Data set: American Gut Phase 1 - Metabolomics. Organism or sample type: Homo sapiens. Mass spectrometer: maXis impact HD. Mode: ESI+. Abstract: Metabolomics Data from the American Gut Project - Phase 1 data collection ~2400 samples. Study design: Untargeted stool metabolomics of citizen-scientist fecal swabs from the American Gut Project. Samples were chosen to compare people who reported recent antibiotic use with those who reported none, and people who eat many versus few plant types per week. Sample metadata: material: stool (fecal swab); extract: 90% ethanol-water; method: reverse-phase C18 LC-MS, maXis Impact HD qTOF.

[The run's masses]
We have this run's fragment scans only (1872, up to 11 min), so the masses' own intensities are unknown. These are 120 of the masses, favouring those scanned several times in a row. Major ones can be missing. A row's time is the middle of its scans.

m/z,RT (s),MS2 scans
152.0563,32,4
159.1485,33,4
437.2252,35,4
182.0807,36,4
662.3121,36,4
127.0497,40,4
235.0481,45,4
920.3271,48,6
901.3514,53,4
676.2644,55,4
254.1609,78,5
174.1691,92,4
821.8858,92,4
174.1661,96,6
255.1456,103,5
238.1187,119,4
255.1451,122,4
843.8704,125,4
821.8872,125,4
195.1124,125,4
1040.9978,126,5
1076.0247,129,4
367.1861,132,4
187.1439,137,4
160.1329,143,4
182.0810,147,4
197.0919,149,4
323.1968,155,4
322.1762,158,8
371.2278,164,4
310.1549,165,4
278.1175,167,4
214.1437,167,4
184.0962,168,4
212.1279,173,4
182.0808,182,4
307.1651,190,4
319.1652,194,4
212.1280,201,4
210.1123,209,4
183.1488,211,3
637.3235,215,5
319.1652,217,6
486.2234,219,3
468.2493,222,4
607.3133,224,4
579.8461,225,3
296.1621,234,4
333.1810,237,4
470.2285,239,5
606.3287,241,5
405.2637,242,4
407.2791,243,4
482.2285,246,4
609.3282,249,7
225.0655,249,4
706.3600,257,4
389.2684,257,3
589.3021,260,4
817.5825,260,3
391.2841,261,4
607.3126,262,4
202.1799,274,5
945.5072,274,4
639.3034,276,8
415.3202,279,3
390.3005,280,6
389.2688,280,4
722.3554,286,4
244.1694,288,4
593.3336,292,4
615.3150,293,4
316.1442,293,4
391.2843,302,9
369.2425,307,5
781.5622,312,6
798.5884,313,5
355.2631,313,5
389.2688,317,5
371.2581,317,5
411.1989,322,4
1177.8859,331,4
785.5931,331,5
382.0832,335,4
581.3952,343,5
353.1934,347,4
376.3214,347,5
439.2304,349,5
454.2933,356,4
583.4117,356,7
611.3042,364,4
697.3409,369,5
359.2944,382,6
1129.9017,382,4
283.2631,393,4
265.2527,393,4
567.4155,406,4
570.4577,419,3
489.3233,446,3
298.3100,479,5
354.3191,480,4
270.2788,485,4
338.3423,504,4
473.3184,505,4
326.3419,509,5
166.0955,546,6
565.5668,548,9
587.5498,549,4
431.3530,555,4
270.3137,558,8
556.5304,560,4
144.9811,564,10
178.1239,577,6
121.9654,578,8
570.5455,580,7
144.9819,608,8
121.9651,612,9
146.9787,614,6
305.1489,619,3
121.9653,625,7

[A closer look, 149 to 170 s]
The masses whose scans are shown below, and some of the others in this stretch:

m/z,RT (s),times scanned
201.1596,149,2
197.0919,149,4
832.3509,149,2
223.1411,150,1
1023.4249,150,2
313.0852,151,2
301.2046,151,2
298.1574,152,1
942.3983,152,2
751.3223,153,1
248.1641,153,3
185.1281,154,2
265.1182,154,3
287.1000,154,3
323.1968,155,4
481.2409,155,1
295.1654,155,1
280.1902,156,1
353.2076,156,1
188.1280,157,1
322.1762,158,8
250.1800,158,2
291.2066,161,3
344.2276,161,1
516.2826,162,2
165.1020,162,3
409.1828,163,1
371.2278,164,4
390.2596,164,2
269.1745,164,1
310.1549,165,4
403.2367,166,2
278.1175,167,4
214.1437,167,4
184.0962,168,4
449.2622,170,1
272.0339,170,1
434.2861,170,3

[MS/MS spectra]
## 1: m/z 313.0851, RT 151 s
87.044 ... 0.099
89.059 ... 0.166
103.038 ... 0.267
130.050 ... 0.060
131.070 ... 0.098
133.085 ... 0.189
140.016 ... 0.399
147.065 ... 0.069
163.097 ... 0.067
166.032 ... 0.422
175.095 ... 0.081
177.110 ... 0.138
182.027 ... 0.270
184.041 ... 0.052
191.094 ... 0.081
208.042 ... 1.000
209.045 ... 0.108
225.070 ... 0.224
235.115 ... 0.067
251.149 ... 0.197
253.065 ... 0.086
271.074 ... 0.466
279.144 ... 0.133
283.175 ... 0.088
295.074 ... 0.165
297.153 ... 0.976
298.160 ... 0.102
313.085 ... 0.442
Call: [M+H]+ of C13H16N2O5S, probably Acetaminophen mercapturate, CC(=O)Nc1ccc(O)c(SCC(NC(C)=O)C(=O)O)c1. Confidence 0.72. Class: Carboxylic acids and derivatives.
Assigned peaks:
313.085 C13H17N2O5S+ precursor
295.074 C13H15N2O4S+
271.074 C11H15N2O4S+
253.065 C11H13N2O3S+
225.070 C10H13N2O2S+
208.042 C10H10NO2S+
182.027 C8H8NO2S+
166.032 C8H8NOS+
147.065 C6H11O4+
140.016 C6H6NOS+
133.085 C6H13O3+
131.070 C6H11O3+
130.050 C5H8NO3+
89.059 C4H9O2+
87.044 C4H7O2+
Possible structures for C13H16N2O5S [M+H]+ (probability):
Acetaminophen mercapturate, CC(=O)Nc1ccc(O)c(SCC(NC(C)=O)C(=O)O)c1 72%
none of these 28%

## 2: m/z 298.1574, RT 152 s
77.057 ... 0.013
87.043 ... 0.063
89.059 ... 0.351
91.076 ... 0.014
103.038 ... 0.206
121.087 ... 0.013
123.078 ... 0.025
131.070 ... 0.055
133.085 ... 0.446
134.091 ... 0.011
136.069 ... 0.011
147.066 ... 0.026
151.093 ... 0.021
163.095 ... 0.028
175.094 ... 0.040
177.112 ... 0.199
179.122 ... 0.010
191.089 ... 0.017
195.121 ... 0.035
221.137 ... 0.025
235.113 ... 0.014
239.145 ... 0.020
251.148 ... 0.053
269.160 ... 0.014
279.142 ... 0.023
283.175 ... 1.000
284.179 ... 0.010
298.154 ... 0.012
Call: Small ions: 89.059 C4H9O2+, 87.043 C4H7O2+. Possible markers: 89.059 (polyethylene glycol unit).

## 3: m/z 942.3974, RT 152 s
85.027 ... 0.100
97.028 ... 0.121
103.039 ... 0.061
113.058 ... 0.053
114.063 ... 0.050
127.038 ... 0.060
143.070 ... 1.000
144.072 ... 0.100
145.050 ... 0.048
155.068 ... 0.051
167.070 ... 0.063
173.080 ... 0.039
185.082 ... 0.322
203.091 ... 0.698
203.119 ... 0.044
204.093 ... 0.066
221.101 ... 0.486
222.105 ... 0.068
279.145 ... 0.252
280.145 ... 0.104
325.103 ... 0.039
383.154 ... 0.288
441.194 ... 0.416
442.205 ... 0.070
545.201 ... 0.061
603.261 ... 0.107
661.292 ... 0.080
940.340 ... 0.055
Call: Small ions: 143.070 C7H11O3+, 103.039 C4H7O3+.

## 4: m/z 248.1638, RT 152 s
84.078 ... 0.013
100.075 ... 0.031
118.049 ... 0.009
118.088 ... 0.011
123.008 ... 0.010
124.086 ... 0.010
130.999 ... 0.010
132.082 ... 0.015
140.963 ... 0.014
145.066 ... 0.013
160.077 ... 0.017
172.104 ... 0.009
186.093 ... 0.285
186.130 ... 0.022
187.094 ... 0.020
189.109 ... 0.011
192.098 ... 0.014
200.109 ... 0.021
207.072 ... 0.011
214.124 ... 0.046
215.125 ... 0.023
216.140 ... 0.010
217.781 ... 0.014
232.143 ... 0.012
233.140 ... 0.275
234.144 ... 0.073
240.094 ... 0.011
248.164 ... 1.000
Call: Tentative composition C15H22NO2+.

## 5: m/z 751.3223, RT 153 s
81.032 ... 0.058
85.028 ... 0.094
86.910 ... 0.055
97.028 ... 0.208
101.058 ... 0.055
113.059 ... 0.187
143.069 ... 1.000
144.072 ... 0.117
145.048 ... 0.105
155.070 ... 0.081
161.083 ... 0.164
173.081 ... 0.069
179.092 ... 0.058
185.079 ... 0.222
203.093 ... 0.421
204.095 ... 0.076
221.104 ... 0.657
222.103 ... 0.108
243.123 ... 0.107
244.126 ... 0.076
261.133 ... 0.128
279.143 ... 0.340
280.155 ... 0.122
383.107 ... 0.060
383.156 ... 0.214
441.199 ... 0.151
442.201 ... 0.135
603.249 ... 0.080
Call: Small ions: 155.070 C8H11O3+, 85.028 C4H5O2+.

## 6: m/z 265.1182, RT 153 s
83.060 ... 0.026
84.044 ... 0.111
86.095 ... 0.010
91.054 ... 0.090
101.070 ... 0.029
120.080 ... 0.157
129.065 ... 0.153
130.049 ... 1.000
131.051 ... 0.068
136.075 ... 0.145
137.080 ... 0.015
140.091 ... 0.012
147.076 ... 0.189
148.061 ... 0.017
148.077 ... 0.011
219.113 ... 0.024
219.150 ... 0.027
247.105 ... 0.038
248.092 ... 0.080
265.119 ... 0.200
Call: C13H16N2O4, seen as [M+H]+. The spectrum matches Phenylacetylglutamine, NC(=O)CCC(NC(=O)Cc1ccccc1)C(=O)O (MSI level 2). Isomers are not excluded. (Organic acids and derivatives > Carboxylic acids and derivatives).
Assigned peaks:
265.119 C13H17N2O4+ precursor
248.092 C13H14NO4+
219.113 C12H15N2O2+
147.076 C5H11N2O3+
136.075 C8H10NO+
130.049 C5H8NO3+
129.065 C5H9N2O2+
101.070 C4H9N2O+
91.054 C7H7+ benzyl/tropylium
84.044 C4H6NO+
83.060 C4H7N2+

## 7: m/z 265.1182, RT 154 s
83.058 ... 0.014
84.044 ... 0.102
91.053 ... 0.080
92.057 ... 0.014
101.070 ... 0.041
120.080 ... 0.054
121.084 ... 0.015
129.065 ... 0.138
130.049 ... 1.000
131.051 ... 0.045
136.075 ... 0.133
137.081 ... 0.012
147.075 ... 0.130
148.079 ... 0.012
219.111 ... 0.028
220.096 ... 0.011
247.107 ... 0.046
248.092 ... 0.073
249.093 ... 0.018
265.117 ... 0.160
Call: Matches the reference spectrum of Phenylacetylglutamine. Formula C13H16N2O4, ion [M+H]+, structure c1cccc(CC(=O)NC(CCC(N)=O)C(=O)O)c1. (Carboxylic acids and derivatives).
Assigned peaks:
265.117 C13H17N2O4+ precursor
248.092 C13H14NO4+
247.107 C13H15N2O3+
219.111 C12H15N2O2+
147.075 C5H11N2O3+
136.075 C8H10NO+
130.049 C5H8NO3+
129.065 C5H9N2O2+
101.070 C4H9N2O+
91.053 C7H7+ benzyl/tropylium
84.044 C4H6NO+

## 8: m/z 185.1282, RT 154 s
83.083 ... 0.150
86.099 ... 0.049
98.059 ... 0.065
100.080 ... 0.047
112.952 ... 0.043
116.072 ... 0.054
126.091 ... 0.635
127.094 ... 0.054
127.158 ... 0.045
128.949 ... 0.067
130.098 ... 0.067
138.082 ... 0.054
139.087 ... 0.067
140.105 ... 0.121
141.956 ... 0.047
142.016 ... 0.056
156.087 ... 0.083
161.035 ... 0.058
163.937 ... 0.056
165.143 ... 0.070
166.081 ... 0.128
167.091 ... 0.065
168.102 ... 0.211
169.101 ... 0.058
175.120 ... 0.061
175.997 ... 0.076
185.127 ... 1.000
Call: C9H17N2O2+; most likely C9H16N2O2 as [M+H]+. No structure assigned. Confidence 0.79.
Assigned peaks:
185.127 C9H17N2O2+ precursor
168.102 C9H14NO2+
126.091 C7H12NO+
Possible structures for C9H16N2O2 [M+H]+ (probability):
N-[3-(2-oxopyrrolidin-1-yl)propyl]acetamide, CC(=O)NCCCN1CCCC1=O 16%
none of these 84%

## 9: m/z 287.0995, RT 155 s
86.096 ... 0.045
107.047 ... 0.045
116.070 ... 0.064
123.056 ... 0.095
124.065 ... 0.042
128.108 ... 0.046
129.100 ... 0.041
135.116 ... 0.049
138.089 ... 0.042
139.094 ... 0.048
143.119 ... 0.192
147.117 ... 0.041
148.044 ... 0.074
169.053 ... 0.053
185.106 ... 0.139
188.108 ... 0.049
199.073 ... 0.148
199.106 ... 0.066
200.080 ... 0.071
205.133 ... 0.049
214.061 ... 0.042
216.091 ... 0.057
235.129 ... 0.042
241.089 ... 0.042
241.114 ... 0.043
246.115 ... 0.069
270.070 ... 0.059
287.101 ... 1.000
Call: Elutes with scan 6, and together they fit one molecule, C13H16N2O4, as [M+H]+ there and [M+Na]+ here. So this ion is probably C13H16N2NaO4+.

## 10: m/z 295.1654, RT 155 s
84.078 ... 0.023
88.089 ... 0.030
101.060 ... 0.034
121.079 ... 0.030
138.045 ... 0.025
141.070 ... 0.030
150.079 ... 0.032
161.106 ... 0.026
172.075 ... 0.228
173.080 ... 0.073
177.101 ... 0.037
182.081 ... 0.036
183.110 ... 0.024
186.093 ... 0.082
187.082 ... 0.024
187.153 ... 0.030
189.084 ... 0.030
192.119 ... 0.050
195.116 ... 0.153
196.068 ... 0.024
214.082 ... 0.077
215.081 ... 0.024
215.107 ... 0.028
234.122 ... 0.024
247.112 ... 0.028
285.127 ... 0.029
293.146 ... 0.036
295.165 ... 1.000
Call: The ion is C15H23N2O4+. This scan alone may not settle the call.

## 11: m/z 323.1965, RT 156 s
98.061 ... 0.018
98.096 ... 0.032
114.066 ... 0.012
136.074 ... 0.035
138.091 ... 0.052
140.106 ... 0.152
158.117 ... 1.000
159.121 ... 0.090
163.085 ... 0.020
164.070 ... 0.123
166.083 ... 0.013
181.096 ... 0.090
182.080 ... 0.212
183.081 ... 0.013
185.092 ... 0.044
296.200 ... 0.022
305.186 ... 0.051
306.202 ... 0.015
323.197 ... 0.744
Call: Tentative composition C17H27N2O4+. Confidence 0.58.
Assigned peaks:
323.197 C17H27N2O4+ precursor
305.186 C17H25N2O3+
185.092 C8H13N2O3+
182.080 C9H12NO3+
181.096 C9H13N2O2+
164.070 C9H10NO2+
158.117 C8H16NO2+
140.106 C8H14NO+
138.091 C8H12NO+

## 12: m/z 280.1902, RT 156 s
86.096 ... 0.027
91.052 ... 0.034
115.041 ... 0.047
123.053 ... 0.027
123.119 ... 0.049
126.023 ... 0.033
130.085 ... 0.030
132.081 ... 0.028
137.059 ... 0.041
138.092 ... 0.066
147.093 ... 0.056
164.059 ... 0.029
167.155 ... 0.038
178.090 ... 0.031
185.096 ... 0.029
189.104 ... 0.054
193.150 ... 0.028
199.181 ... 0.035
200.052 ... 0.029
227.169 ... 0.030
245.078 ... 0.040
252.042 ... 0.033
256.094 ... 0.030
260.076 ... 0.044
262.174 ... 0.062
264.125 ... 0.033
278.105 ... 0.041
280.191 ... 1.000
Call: Tentative composition C16H26NO3+.

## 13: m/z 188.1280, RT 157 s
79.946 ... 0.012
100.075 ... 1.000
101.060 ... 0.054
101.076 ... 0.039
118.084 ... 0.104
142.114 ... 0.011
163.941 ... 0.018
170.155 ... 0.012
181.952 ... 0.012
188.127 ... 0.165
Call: C9H18NO3+; most likely C9H17NO3 as [M+H]+. No structure assigned. This scan alone may not settle the call. Confidence 0.87.
Assigned peaks:
188.127 C9H18NO3+ precursor
101.060 C5H9O2+
100.075 C5H10NO+

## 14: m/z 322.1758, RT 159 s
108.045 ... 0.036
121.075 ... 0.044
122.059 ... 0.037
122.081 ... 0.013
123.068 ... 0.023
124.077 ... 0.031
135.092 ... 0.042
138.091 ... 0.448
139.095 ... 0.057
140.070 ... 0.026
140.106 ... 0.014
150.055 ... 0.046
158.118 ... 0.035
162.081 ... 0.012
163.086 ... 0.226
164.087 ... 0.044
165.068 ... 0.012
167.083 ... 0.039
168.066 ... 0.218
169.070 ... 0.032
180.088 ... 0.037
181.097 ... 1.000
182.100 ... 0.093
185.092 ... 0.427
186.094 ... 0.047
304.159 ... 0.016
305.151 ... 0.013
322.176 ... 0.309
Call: Tentative composition C16H24N3O4+. This scan alone may not settle the call. Confidence 0.75.
Assigned peaks:
322.176 C16H24N3O4+ precursor
185.092 C8H13N2O3+
181.097 C9H13N2O2+
168.066 C8H10NO3+
163.086 C9H11N2O+
150.055 C8H8NO2+
138.091 C8H12NO+
135.092 C8H11N2+
121.075 C7H9N2+

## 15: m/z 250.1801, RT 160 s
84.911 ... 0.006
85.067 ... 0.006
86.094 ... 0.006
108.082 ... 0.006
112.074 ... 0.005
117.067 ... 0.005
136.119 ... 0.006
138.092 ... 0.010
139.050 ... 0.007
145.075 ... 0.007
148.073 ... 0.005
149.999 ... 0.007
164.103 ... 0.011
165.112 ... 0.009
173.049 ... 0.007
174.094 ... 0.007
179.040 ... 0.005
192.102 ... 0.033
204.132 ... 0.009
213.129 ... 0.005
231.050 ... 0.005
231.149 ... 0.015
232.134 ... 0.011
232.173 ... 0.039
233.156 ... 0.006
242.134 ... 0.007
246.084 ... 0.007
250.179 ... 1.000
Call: The ion is C15H24NO2+.

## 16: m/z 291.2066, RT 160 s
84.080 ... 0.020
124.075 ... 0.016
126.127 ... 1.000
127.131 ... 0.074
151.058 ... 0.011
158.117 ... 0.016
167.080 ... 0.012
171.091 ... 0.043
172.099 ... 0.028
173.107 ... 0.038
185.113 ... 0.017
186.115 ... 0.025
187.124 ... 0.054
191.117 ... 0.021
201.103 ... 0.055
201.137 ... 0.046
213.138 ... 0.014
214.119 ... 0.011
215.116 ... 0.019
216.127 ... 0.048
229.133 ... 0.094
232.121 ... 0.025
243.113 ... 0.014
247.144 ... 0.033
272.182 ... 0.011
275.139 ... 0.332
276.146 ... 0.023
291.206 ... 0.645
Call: C17H27N2O2+; most likely C17H26N2O2 as [M+H]+. No structure assigned. This scan alone may not settle the call. Confidence 0.72.
Assigned peaks:
291.206 C17H27N2O2+ precursor
229.133 C14H17N2O+
201.137 C13H17N2+
126.127 C8H16N+

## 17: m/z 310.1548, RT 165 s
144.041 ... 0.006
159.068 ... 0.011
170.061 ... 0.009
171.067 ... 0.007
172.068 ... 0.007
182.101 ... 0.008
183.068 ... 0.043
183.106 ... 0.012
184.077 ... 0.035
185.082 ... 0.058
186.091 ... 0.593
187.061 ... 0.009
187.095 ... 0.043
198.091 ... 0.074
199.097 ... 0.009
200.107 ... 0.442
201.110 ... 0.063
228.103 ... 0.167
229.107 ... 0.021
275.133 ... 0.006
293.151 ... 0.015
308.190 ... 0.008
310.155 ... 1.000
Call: C18H20N3O2+; most likely C18H19N3O2 as [M+H]+. No structure assigned. Confidence 0.92.
Assigned peaks:
310.155 C18H20N3O2+ precursor
200.107 C13H14NO+
198.091 C13H12NO+
186.091 C12H12NO+
Possible structures for C18H19N3O2 [M+H]+ (probability):
Cc1nccn1CC1CCc2c(c3cccc(O)c3n2C)C1=O 27%
Cc1nccn1CC1CCc2c(c3ccc(O)cc3n2C)C1=O 13%
Cc1nccn1CC1CCc2c(c3cc(O)ccc3n2C)C1=O 10%
none of these 50%

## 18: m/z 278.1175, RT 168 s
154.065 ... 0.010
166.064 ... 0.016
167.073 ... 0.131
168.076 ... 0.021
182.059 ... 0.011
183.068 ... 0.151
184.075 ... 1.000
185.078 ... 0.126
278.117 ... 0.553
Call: Level 4: C18H15NO2 | [M+H]+.
Assigned peaks:
278.117 C18H16NO2+ precursor
184.075 C12H10NO+
183.068 C12H9NO+•
167.073 C12H9N+•

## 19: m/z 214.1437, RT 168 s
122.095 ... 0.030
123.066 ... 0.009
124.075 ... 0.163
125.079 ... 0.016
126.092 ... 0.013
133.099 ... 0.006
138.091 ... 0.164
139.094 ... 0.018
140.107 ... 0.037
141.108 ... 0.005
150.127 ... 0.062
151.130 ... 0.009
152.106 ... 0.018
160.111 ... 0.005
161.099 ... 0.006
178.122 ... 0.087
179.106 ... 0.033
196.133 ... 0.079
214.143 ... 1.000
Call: C11H20NO3+; most likely C11H19NO3 as [M+H]+. No structure assigned. Confidence 0.96.
Assigned peaks:
214.143 C11H20NO3+ precursor
196.133 C11H18NO2+
179.106 C11H15O2+
178.122 C11H16NO+
152.106 C9H14NO+
150.127 C10H16N+
140.107 C8H14NO+
138.091 C8H12NO+
126.092 C7H12NO+
124.075 C7H10NO+
122.095 C8H12N+

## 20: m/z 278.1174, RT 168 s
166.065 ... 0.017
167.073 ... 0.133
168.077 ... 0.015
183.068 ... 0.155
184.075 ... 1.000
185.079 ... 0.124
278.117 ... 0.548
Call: Level 4: C18H15NO2 | [M+H]+.
Assigned peaks:
278.117 C18H16NO2+ precursor
184.075 C12H10NO+
183.068 C12H9NO+•
167.073 C12H9N+•

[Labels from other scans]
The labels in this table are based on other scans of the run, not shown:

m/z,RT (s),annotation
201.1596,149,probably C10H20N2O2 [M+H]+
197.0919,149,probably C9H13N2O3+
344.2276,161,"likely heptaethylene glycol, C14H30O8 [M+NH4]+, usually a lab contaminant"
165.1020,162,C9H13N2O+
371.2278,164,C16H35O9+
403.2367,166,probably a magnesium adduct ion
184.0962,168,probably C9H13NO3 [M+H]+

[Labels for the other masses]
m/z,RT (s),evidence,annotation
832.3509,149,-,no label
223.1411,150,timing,probably [M+Na]+ of the molecule that gives 201.1596 (C10H20N2O2)
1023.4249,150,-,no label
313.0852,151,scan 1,"likely Acetaminophen mercapturate, C13H16N2O5S [M+H]+"
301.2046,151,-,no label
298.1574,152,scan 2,no label
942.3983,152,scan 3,no label
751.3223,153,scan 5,no label
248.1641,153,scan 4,tentatively C15H22NO2+
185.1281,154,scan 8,probably C9H16N2O2 [M+H]+
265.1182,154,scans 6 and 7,"putatively Phenylacetylglutamine, C13H16N2O4 [M+H]+"
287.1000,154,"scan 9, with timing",probably [M+Na]+ of the molecule that gives 265.1182 (putatively Phenylacetylglutamine)
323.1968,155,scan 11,tentatively C17H27N2O4+
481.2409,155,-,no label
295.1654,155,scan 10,probably C15H23N2O4+
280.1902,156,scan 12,tentatively C16H26NO3+
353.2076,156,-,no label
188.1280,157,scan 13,probably C9H17NO3 [M+H]+
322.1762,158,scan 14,tentatively C16H24N3O4+
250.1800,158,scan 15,probably C15H24NO2+
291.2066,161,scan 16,probably C17H26N2O2 [M+H]+
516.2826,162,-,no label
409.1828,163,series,"likely an ethoxylated polymer, one of a series 44.026 Da apart in neutral mass"
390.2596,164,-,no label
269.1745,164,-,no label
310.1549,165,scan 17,probably C18H19N3O2 [M+H]+
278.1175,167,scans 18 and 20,probably C18H15NO2 [M+H]+
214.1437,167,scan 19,probably C11H19NO3 [M+H]+
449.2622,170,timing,probably [2M+Na]+ of the molecule that gives 214.1437 (C11H19NO3)
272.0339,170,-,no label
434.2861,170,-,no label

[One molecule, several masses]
- At 149 s, 2 masses probably come from one molecule, C10H20N2O2: 201.1596 [M+H]+ and 223.1411 [M+Na]+.
- At 154 s, 2 masses probably come from one molecule, putatively Phenylacetylglutamine (C13H16N2O4): 265.1182 [M+H]+ and 287.1000 [M+Na]+.
- At 167 s, 2 masses probably come from one molecule, C11H19NO3: 214.1437 [M+H]+ and 449.2622 [2M+Na]+.